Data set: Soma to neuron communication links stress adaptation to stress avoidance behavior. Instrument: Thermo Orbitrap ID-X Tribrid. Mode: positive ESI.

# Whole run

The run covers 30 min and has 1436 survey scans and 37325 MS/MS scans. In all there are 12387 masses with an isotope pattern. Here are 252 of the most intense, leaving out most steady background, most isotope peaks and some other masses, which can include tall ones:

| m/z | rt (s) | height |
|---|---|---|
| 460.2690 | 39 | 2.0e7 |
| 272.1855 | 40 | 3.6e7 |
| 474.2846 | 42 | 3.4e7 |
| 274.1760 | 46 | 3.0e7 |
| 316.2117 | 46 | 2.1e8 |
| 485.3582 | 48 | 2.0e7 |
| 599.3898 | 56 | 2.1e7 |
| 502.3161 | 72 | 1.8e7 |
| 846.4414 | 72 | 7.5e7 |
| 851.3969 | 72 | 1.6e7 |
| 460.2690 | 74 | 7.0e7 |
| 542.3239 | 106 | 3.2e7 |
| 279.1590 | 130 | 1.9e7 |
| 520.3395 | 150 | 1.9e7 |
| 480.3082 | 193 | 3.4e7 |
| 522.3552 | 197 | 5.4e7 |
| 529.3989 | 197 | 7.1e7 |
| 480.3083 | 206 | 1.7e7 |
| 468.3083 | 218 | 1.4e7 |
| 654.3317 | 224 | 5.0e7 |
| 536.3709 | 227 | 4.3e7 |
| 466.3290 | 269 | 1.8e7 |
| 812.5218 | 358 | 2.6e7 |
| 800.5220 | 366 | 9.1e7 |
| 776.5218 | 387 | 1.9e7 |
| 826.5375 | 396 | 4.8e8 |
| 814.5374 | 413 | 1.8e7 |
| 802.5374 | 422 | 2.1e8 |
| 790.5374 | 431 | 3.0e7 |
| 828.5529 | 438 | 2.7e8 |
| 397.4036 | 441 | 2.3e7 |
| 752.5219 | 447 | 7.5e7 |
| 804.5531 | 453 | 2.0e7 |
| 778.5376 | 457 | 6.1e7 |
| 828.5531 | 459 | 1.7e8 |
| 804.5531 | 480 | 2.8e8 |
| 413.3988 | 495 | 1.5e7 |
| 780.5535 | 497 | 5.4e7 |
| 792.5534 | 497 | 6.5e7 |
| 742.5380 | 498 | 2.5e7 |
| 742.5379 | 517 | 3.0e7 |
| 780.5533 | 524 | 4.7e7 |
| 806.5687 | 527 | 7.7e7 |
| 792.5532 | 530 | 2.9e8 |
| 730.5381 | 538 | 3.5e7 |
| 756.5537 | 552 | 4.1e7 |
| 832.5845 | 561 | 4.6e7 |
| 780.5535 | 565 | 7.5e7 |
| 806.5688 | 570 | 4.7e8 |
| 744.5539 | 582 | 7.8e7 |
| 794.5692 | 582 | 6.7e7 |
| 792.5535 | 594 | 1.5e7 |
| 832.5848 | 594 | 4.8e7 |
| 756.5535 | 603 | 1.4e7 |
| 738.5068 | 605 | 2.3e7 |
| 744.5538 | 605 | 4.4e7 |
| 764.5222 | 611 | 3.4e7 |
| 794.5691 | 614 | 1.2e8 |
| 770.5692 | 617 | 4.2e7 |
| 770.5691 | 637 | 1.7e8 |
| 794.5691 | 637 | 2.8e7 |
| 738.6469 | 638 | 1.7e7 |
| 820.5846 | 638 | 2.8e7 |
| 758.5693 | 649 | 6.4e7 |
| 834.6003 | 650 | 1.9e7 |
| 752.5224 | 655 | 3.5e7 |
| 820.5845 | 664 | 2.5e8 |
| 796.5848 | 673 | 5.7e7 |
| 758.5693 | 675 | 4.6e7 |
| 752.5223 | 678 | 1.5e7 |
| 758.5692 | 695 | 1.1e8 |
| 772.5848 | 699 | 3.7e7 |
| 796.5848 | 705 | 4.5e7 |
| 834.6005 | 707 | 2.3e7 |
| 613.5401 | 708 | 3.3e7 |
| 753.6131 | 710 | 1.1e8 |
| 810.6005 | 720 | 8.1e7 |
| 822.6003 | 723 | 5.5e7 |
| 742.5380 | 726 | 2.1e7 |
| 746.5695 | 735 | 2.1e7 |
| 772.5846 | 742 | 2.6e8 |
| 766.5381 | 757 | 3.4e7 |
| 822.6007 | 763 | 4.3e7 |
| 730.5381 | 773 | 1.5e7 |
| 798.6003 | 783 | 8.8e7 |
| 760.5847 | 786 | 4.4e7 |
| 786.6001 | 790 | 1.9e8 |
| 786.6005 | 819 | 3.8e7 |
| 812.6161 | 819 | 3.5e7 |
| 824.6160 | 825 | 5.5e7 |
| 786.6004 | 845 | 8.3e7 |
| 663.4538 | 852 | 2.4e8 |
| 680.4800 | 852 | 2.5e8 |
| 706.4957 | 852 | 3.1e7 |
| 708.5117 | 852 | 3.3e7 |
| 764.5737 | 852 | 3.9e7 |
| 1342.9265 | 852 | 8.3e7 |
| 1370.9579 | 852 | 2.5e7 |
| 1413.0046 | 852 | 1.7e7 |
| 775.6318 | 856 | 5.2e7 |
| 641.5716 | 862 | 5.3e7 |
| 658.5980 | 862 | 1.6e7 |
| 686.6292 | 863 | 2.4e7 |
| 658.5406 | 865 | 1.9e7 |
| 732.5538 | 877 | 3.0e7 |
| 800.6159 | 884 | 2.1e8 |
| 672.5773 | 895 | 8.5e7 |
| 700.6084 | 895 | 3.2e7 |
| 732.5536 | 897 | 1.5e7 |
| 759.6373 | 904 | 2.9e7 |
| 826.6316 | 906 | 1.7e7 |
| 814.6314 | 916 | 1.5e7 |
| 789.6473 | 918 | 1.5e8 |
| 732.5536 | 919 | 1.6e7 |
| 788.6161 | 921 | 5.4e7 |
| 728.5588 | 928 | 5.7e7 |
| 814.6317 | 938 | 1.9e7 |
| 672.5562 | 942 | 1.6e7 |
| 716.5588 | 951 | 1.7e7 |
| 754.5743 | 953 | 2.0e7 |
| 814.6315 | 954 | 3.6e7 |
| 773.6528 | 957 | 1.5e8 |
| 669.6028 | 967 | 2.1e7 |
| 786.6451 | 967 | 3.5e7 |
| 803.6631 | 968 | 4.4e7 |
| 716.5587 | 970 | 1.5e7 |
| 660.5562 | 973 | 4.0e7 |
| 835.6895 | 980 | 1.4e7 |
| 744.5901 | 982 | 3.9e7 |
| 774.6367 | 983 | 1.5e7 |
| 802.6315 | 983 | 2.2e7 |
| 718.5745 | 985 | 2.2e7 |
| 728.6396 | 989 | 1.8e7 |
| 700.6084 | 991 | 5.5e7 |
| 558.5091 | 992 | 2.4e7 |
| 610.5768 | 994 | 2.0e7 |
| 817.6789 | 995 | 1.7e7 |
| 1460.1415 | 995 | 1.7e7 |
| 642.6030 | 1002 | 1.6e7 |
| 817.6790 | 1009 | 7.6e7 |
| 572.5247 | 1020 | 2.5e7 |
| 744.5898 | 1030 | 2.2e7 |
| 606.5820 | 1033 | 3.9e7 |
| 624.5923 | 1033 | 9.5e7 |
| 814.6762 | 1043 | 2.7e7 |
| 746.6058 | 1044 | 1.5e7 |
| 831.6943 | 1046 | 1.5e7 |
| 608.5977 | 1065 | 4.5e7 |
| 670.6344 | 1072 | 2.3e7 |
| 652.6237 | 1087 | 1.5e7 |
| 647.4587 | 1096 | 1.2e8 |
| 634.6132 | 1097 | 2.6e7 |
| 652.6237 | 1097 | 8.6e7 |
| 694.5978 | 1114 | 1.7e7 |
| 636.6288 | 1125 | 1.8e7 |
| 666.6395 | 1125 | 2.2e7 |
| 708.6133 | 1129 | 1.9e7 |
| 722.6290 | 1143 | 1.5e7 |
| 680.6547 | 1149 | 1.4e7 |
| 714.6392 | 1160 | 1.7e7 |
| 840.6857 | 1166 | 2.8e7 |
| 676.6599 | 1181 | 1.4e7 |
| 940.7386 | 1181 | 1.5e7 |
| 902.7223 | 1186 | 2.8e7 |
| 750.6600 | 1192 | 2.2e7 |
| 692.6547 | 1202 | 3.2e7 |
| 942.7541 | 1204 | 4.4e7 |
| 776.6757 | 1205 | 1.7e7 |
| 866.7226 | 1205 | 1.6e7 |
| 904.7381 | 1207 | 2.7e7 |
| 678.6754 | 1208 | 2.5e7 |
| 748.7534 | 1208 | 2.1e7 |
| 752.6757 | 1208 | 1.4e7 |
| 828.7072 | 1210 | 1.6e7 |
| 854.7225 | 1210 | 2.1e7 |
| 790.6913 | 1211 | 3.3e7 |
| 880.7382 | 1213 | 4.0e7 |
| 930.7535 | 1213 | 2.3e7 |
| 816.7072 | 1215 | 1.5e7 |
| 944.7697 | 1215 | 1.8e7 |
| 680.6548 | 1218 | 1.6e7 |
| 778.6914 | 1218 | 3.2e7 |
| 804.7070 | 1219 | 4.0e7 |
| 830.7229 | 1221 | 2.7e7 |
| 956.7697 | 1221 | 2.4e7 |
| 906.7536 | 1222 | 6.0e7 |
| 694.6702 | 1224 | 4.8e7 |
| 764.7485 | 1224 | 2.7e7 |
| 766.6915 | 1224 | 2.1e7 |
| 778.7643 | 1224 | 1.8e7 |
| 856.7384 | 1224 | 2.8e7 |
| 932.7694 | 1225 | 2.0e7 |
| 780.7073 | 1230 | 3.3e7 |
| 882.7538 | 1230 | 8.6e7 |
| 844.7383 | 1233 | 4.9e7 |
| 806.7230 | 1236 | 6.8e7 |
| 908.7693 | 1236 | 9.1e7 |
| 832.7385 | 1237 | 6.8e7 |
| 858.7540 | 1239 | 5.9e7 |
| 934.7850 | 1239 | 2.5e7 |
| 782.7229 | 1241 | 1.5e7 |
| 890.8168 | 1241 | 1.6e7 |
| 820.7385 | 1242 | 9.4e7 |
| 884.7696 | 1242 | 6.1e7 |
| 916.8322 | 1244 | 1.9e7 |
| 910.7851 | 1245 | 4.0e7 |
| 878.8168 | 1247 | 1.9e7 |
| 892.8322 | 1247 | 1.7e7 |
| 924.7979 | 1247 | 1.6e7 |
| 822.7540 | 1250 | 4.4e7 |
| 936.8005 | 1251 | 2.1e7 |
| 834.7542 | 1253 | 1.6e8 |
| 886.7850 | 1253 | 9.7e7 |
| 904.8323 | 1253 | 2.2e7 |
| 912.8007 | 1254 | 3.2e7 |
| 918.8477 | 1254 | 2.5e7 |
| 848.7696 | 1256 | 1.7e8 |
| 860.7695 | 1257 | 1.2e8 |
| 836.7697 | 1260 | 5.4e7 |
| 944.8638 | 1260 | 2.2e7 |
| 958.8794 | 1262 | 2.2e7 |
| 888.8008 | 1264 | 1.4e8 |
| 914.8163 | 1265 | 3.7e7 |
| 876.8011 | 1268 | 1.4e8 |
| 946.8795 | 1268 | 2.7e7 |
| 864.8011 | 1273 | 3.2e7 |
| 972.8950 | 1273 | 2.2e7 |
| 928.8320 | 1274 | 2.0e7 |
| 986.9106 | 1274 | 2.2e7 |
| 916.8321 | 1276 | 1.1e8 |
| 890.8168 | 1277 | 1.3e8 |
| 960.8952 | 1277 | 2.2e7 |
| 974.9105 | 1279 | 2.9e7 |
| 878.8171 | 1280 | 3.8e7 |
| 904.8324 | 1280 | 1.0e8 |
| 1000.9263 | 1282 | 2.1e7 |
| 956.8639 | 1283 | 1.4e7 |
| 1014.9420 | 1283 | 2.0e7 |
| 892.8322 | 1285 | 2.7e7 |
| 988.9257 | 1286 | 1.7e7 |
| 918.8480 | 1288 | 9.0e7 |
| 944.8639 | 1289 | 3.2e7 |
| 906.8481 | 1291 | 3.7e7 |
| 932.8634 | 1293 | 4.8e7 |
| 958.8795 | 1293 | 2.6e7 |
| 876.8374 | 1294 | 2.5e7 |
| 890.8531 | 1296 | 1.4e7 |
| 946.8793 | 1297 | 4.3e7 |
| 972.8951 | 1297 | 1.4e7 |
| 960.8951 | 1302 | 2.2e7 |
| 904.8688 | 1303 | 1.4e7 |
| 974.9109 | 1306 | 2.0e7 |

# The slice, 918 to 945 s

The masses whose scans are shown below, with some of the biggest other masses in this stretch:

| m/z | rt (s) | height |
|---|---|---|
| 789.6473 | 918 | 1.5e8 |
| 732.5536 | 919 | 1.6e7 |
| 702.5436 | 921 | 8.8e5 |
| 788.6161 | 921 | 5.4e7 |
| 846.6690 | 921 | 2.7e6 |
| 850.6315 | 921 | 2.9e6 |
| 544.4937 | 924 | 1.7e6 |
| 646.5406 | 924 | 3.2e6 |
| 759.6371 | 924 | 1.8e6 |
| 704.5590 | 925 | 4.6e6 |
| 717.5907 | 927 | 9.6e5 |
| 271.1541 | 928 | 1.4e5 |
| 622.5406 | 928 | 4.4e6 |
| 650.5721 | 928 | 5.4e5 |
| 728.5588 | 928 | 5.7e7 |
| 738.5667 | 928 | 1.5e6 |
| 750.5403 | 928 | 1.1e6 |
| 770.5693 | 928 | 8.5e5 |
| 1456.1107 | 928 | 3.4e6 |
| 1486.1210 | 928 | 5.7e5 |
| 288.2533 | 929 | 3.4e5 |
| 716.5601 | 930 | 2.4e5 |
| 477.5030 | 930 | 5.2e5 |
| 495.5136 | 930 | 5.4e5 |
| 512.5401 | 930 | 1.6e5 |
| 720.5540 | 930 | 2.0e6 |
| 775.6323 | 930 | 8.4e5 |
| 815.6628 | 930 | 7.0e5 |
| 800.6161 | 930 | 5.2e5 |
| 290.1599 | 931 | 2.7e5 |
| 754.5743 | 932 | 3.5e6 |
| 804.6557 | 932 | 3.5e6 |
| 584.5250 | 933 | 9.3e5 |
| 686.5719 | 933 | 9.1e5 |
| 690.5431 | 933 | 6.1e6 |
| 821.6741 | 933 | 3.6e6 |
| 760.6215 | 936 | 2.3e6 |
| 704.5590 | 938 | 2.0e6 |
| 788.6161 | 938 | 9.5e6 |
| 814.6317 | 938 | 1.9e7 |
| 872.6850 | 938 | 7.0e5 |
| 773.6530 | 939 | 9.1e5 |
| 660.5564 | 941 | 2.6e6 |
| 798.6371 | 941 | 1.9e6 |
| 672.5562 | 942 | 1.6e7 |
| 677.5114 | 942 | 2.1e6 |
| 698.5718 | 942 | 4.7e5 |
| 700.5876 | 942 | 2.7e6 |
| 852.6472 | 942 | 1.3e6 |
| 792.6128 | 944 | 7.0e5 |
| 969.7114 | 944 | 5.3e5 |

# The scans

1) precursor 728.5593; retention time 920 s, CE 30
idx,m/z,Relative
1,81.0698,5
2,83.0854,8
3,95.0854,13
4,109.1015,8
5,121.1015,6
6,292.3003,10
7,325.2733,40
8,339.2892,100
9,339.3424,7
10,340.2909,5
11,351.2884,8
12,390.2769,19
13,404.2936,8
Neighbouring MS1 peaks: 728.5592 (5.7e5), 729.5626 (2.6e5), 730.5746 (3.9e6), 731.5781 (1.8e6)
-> C41H79NO7P+; most likely C41H78NO7P as [M+H]+. No structure assigned. Likely class: Glycerophospholipids.
Peak formulas, by exact mass:
390.2769 = C20H41NO4P+
351.2884 = C22H39O3+
339.2892 = C21H39O3+
325.2733 = C20H37O3+
292.3003 = C20H38N+
121.1015 = C9H13+
109.1015 = C8H13+
95.0854 = C7H11+
83.0854 = C6H11+
81.0698 = C6H9+

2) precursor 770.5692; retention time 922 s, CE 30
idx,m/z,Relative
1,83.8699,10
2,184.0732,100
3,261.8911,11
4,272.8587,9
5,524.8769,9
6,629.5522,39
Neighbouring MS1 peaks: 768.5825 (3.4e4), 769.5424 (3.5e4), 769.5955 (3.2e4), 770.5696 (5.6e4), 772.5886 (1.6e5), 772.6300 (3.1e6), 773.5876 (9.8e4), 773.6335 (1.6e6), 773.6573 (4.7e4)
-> The ion is C43H81NO8P+. Likely class: Glycerophospholipids.
Peak formulas, by exact mass:
184.0732 = C5H15NO4P+

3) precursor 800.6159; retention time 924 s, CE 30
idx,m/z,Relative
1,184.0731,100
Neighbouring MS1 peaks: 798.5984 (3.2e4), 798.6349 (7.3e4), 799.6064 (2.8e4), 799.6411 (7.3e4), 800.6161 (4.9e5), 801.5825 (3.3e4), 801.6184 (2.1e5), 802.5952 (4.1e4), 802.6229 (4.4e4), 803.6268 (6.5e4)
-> The ion is C45H87NO8P+. Likely class: Glycerophospholipids.
Peak formulas, by exact mass:
184.0731 = C5H15NO4P+

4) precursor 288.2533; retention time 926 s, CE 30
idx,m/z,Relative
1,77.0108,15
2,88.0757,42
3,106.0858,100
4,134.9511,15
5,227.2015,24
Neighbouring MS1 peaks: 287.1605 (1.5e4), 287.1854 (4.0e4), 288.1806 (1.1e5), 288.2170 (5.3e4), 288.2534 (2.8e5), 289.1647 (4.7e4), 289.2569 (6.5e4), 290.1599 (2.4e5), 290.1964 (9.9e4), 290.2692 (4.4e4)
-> [M+H]+ of C16H33NO3: Lauryl diethanolamide, CCCCCCCCCCCC(=O)N(CCO)CCO, or an isomer much like it. Likely class: Fatty Acyls.
Peak formulas, by exact mass:
106.0858 = C4H12NO2+
88.0757 = C4H10NO+
Candidates for C16H33NO3 [M+H]+, with the chance of each:
Lauryl diethanolamide, CCCCCCCCCCCC(=O)N(CCO)CCO 0.16
other 0.84

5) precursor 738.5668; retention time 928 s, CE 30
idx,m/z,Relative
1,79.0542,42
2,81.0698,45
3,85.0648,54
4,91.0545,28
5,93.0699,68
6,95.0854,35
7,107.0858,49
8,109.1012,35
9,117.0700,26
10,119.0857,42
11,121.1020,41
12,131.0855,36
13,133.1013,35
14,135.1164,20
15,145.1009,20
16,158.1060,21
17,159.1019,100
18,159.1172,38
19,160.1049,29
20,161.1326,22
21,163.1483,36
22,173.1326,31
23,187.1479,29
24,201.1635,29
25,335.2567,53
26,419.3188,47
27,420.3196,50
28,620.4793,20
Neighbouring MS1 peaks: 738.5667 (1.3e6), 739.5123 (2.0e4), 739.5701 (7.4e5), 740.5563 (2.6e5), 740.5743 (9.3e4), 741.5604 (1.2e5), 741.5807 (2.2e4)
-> Tentative composition C46H76NO6+.
Peak formulas, by exact mass:
620.4793 = C41H64O4+•
335.2567 = C21H35O3+
201.1635 = C15H21+
187.1479 = C14H19+
173.1326 = C13H17+
163.1483 = C12H19+
161.1326 = C12H17+
159.1172 = C12H15+
159.1019 = C8H15O3+
145.1009 = C11H13+
135.1164 = C10H15+
133.1013 = C10H13+
131.0855 = C10H11+
119.0857 = C9H11+
117.0700 = C9H9+
109.1012 = C8H13+
107.0858 = C8H11+
95.0854 = C7H11+
93.0699 = C7H9+
91.0545 = C7H7+
85.0648 = C5H9O+
81.0698 = C6H9+
79.0542 = C6H7+

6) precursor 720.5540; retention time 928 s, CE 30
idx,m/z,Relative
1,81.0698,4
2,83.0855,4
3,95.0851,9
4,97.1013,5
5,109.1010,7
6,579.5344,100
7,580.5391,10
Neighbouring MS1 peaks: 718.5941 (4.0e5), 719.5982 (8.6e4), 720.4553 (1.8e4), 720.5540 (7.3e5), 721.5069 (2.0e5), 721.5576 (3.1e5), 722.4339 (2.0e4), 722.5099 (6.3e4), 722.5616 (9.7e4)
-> phosphatidylethanolamine; PE 34:0; C39H78NO8P; [M+H]+. Only the total of carbons and double bonds is known.
Peak formulas, by exact mass:
579.5344 = C37H71O4+
109.1010 = C8H13+
97.1013 = C7H13+
95.0851 = C7H11+
83.0855 = C6H11+
81.0698 = C6H9+

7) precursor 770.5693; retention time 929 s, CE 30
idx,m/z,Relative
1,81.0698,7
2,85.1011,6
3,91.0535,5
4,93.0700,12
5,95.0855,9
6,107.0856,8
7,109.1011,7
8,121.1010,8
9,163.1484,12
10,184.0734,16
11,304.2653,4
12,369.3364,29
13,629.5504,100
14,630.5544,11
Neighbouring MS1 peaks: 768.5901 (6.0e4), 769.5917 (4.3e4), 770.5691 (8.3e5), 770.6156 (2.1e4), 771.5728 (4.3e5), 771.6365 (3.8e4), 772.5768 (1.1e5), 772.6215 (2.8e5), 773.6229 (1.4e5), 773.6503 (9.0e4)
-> The ion is C43H81NO8P+. Likely class: Glycerophospholipids.
Peak formulas, by exact mass:
629.5504 = C41H73O4+
369.3364 = C23H45O3+
184.0734 = C5H15NO4P+
163.1484 = C12H19+
121.1010 = C9H13+
109.1011 = C8H13+
107.0856 = C8H11+
95.0855 = C7H11+
93.0700 = C7H9+
91.0535 = C7H7+
85.1011 = C6H13+
81.0698 = C6H9+

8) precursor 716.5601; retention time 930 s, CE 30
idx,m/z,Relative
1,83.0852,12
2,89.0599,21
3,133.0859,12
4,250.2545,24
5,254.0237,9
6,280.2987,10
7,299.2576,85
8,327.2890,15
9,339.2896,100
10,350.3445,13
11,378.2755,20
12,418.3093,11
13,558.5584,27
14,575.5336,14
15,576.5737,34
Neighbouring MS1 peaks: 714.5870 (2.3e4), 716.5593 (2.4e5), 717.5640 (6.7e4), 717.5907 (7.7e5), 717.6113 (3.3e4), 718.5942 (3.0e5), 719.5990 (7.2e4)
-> C40H79NO7P+; most likely C40H78NO7P as [M+H]+. No structure assigned. Likely class: Glycerophospholipids.
Peak formulas, by exact mass:
558.5584 = C38H72NO+
378.2755 = C19H41NO4P+
339.2896 = C21H39O3+
327.2890 = C20H39O3+
299.2576 = C18H35O3+
280.2987 = C19H38N+
83.0852 = C6H11+

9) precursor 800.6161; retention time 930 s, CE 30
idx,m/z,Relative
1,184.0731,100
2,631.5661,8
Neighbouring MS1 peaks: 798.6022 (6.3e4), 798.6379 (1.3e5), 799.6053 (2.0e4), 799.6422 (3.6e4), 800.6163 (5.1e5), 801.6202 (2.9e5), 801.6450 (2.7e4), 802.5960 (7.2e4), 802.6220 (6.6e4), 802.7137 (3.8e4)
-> The ion is C45H87NO8P+. Likely class: Glycerophospholipids.
Peak formulas, by exact mass:
631.5661 = C41H75O4+
184.0731 = C5H15NO4P+

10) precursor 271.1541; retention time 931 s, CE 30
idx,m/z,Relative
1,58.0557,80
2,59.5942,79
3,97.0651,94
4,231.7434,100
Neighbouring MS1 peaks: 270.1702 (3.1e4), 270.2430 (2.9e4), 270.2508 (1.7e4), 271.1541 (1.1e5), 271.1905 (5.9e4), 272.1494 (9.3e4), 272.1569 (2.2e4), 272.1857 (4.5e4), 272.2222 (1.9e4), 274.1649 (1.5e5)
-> Tentative composition C14H23O5+. Another ion of the same compound would help confirm this. Some main peaks are unassigned, so the spectrum may be mixed.

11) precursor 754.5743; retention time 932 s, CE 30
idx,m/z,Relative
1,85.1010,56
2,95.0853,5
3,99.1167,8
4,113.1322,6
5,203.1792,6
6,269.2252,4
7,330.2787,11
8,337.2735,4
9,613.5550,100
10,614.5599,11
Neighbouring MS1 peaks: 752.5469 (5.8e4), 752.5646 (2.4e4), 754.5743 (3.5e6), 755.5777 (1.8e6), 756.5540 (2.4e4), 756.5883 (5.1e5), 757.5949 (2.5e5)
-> C43H81NO7P+; most likely C43H80NO7P as [M+H]+. No structure assigned. Likely class: Glycerophospholipids.
Peak formulas, by exact mass:
613.5550 = C41H73O3+
337.2735 = C21H37O3+
330.2787 = C22H36NO+
269.2252 = C20H29+
203.1792 = C15H23+
113.1322 = C8H17+
99.1167 = C7H15+
95.0853 = C7H11+
85.1010 = C6H13+

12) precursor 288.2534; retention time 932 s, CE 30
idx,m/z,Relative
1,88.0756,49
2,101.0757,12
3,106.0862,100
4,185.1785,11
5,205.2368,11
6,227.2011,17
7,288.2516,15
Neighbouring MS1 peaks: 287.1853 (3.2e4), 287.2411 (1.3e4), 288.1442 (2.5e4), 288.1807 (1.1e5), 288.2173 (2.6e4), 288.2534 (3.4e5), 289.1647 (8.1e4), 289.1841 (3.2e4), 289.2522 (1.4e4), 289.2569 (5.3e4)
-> [M+H]+ of C16H33NO3: Lauryl diethanolamide, CCCCCCCCCCCC(=O)N(CCO)CCO, or an isomer much like it. Likely class: Fatty Acyls.
Peak formulas, by exact mass:
288.2516 = C16H34NO3+ (precursor)
227.2011 = C14H27O2+ (C2H7NO lost)
106.0862 = C4H12NO2+
88.0756 = C4H10NO+
Candidates for C16H33NO3 [M+H]+, with the chance of each:
Lauryl diethanolamide, CCCCCCCCCCCC(=O)N(CCO)CCO 0.16
other 0.84

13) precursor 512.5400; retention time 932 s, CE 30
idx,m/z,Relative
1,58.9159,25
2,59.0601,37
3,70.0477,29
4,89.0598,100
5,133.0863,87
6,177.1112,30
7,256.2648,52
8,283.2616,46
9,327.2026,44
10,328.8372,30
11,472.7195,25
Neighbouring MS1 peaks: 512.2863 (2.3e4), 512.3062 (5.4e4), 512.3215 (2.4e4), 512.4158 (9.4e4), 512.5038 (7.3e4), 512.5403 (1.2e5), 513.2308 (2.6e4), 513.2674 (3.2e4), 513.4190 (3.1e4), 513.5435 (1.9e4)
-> Fragments with one fitting formula: 89.0598 C4H9O2+, 59.0601 C2H7N2+. Possible markers: 89.0598 (polyethylene glycol unit). The spectrum may be mixed.

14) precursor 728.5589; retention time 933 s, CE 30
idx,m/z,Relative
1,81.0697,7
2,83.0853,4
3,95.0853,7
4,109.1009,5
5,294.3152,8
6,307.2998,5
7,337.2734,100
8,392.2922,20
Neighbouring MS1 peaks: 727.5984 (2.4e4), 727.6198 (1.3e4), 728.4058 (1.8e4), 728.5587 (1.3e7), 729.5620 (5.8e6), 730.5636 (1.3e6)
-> The ion is C41H79NO7P+. Likely class: Glycerophospholipids.
Peak formulas, by exact mass:
392.2922 = C20H43NO4P+
337.2734 = C21H37O3+
307.2998 = C21H39O+
294.3152 = C20H40N+
109.1009 = C8H13+
95.0853 = C7H11+
83.0853 = C6H11+
81.0697 = C6H9+

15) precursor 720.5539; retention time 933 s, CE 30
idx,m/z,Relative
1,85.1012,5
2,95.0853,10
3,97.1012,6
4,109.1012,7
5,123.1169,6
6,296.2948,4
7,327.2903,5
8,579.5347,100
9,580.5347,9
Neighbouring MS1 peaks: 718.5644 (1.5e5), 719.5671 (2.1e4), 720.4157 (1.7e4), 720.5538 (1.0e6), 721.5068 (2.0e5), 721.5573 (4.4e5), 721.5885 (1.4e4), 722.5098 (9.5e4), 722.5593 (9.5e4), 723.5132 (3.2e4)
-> Fragments are those of a phosphatidylethanolamine. Mass fits PE 34:0, C39H78NO8P, as [M+H]+.
Peak formulas, by exact mass:
579.5347 = C37H71O4+
296.2948 = C19H38NO+
123.1169 = C9H15+
109.1012 = C8H13+
97.1012 = C7H13+
95.0853 = C7H11+
85.1012 = C6H13+

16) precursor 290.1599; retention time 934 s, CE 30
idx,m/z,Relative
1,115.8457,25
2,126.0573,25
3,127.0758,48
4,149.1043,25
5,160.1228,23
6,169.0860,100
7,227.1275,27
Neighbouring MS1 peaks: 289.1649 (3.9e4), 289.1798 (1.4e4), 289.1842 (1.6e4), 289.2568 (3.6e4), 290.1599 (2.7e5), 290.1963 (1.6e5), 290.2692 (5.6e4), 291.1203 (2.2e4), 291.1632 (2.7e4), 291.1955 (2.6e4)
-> The ion is C13H24NO6+.
Peak formulas, by exact mass:
227.1275 = C12H19O4+ (CH5NO2 lost)
169.0860 = C9H13O3+
127.0758 = C7H11O2+

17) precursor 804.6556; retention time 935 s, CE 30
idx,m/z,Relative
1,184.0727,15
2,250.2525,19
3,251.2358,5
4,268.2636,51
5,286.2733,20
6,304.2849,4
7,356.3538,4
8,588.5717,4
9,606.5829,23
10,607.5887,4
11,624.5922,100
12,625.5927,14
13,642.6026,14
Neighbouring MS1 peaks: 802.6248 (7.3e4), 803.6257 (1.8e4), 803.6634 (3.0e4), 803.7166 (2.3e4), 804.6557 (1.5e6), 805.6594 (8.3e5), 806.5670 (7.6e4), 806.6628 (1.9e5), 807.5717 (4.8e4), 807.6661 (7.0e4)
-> [M+H]+ of HexCer 39:0;O4, C45H89NO10.
Peak formulas, by exact mass:
642.6026 = C39H80NO5+
624.5922 = C39H78NO4+
304.2849 = C17H38NO3+
286.2733 = C17H36NO2+
268.2636 = C17H34NO+
251.2358 = C17H31O+
250.2525 = C17H32N+

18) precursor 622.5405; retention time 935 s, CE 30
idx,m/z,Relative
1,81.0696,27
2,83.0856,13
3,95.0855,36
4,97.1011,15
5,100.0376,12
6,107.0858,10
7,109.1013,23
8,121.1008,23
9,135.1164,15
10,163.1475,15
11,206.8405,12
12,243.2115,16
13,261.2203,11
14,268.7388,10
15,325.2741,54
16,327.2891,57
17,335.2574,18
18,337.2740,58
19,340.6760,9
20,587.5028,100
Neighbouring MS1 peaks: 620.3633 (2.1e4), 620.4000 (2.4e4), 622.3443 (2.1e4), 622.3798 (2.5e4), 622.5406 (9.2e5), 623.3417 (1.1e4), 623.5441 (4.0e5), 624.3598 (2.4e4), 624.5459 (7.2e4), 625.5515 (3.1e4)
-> The ion is C38H72NO5+. Likely class: Glycerolipids.
Peak formulas, by exact mass:
587.5028 = C38H67O4+ (H2O + NH3 lost)
337.2740 = C21H37O3+
335.2574 = C21H35O3+
327.2891 = C20H39O3+
261.2203 = C18H29O+
163.1475 = C12H19+
135.1164 = C10H15+
121.1008 = C9H13+
109.1013 = C8H13+
107.0858 = C8H11+
97.1011 = C7H13+
95.0855 = C7H11+
83.0856 = C6H11+
81.0696 = C6H9+

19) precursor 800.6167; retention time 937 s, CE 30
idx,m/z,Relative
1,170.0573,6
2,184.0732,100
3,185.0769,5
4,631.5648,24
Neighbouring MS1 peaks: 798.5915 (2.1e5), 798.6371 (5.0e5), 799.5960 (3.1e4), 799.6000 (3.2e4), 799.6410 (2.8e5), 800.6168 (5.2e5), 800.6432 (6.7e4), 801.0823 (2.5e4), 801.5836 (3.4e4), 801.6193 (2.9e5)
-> The ion is C45H87NO8P+. Likely class: Glycerophospholipids.
Peak formulas, by exact mass:
631.5648 = C41H75O4+
184.0732 = C5H15NO4P+
170.0573 = C4H13NO4P+

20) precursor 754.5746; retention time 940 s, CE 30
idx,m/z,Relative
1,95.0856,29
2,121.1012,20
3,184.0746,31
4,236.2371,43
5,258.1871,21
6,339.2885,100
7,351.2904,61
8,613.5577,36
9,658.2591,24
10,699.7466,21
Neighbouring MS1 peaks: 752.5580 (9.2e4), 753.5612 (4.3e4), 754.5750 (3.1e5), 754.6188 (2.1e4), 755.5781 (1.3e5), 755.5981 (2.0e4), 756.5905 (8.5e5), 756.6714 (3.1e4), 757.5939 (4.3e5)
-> The ion is C43H81NO7P+. Likely class: Glycerophospholipids.
Peak formulas, by exact mass:
351.2904 = C25H37N+•
339.2885 = C21H39O3+
236.2371 = C16H30N+
121.1012 = C9H13+
95.0856 = C7H11+

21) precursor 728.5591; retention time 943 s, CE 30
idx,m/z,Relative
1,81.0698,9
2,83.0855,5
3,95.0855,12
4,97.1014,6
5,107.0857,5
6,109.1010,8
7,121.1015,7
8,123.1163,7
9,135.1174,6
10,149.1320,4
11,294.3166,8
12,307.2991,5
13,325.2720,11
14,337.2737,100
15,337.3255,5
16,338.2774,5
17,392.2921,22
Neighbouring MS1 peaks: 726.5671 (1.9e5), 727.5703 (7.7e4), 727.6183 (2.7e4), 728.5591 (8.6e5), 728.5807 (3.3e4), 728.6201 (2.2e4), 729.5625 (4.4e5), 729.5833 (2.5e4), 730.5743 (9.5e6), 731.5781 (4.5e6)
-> The ion is C41H79NO7P+. Likely class: Glycerophospholipids.
Peak formulas, by exact mass:
392.2921 = C20H43NO4P+
337.2737 = C21H37O3+
307.2991 = C21H39O+
149.1320 = C11H17+
135.1174 = C10H15+
123.1163 = C9H15+
121.1015 = C9H13+
109.1010 = C8H13+
107.0857 = C8H11+
97.1014 = C7H13+
95.0855 = C7H11+
83.0855 = C6H11+
81.0698 = C6H9+

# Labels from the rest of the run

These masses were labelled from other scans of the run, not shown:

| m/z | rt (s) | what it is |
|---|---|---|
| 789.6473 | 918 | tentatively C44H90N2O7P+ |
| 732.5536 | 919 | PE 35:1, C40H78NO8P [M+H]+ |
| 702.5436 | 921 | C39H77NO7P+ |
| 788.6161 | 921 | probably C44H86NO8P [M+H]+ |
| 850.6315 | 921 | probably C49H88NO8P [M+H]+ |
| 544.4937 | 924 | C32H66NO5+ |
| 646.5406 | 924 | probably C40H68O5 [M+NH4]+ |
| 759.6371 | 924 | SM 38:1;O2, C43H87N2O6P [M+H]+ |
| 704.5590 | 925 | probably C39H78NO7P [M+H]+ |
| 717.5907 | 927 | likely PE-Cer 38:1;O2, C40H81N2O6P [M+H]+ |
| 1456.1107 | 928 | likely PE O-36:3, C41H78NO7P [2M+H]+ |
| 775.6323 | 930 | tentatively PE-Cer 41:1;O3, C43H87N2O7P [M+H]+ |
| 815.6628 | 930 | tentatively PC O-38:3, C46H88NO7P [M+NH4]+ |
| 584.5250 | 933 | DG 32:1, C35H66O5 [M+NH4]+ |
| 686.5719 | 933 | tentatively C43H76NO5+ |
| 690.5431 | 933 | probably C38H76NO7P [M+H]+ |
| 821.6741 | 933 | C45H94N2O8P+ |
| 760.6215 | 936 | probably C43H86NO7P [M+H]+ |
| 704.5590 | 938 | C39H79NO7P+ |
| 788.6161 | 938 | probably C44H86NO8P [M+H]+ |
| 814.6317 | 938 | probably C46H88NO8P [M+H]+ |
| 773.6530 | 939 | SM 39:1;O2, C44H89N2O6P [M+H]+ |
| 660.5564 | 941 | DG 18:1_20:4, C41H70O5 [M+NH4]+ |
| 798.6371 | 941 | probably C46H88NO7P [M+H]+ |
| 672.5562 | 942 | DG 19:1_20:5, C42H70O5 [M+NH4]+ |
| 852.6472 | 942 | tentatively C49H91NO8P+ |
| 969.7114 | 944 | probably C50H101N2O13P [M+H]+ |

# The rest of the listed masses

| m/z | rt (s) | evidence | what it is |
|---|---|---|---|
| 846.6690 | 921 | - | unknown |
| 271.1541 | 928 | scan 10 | tentatively C14H23O5+ (the spectrum may be mixed) |
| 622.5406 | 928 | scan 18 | C38H72NO5+ |
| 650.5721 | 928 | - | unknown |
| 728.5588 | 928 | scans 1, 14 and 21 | probably C41H78NO7P [M+H]+ |
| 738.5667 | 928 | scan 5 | tentatively C46H76NO6+ |
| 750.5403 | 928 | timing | probably [M+Na]+ of the molecule that gives 728.5588 (C41H78NO7P) |
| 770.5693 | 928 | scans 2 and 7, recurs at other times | C43H81NO8P+ (perhaps background, or a peak's tail) |
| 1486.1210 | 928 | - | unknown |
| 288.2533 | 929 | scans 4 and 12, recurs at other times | Lauryl diethanolamide or an isomer, C16H33NO3 [M+H]+, usually a lab contaminant (perhaps background, or a peak's tail) |
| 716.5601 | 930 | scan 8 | probably C40H78NO7P [M+H]+ |
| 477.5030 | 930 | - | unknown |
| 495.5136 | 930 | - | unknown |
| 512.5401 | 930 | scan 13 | unknown |
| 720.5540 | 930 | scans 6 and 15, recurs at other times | PE 34:0, C39H78NO8P [M+H]+ (perhaps background, or a peak's tail) |
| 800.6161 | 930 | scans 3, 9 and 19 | C45H87NO8P+ |
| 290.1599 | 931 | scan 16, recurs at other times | C13H24NO6+ (perhaps background, or a peak's tail) |
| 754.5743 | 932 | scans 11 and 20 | probably C43H80NO7P [M+H]+ |
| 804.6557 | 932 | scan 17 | HexCer 39:0;O4, C45H89NO10 [M+H]+ |
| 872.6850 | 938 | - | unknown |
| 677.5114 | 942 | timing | probably [M+Na]+ of the molecule that gives 672.5562 (DG 19:1_20:5) |
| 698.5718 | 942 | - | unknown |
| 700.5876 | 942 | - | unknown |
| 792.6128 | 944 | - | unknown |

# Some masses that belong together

- At 928 s, 2 masses probably come from one molecule, C41H78NO7P: 728.5588 [M+H]+ and 750.5403 [M+Na]+.
- At 942 s, 2 masses probably come from one molecule, DG 19:1_20:5 (C42H70O5): 672.5562 [M+NH4]+ and 677.5114 [M+Na]+.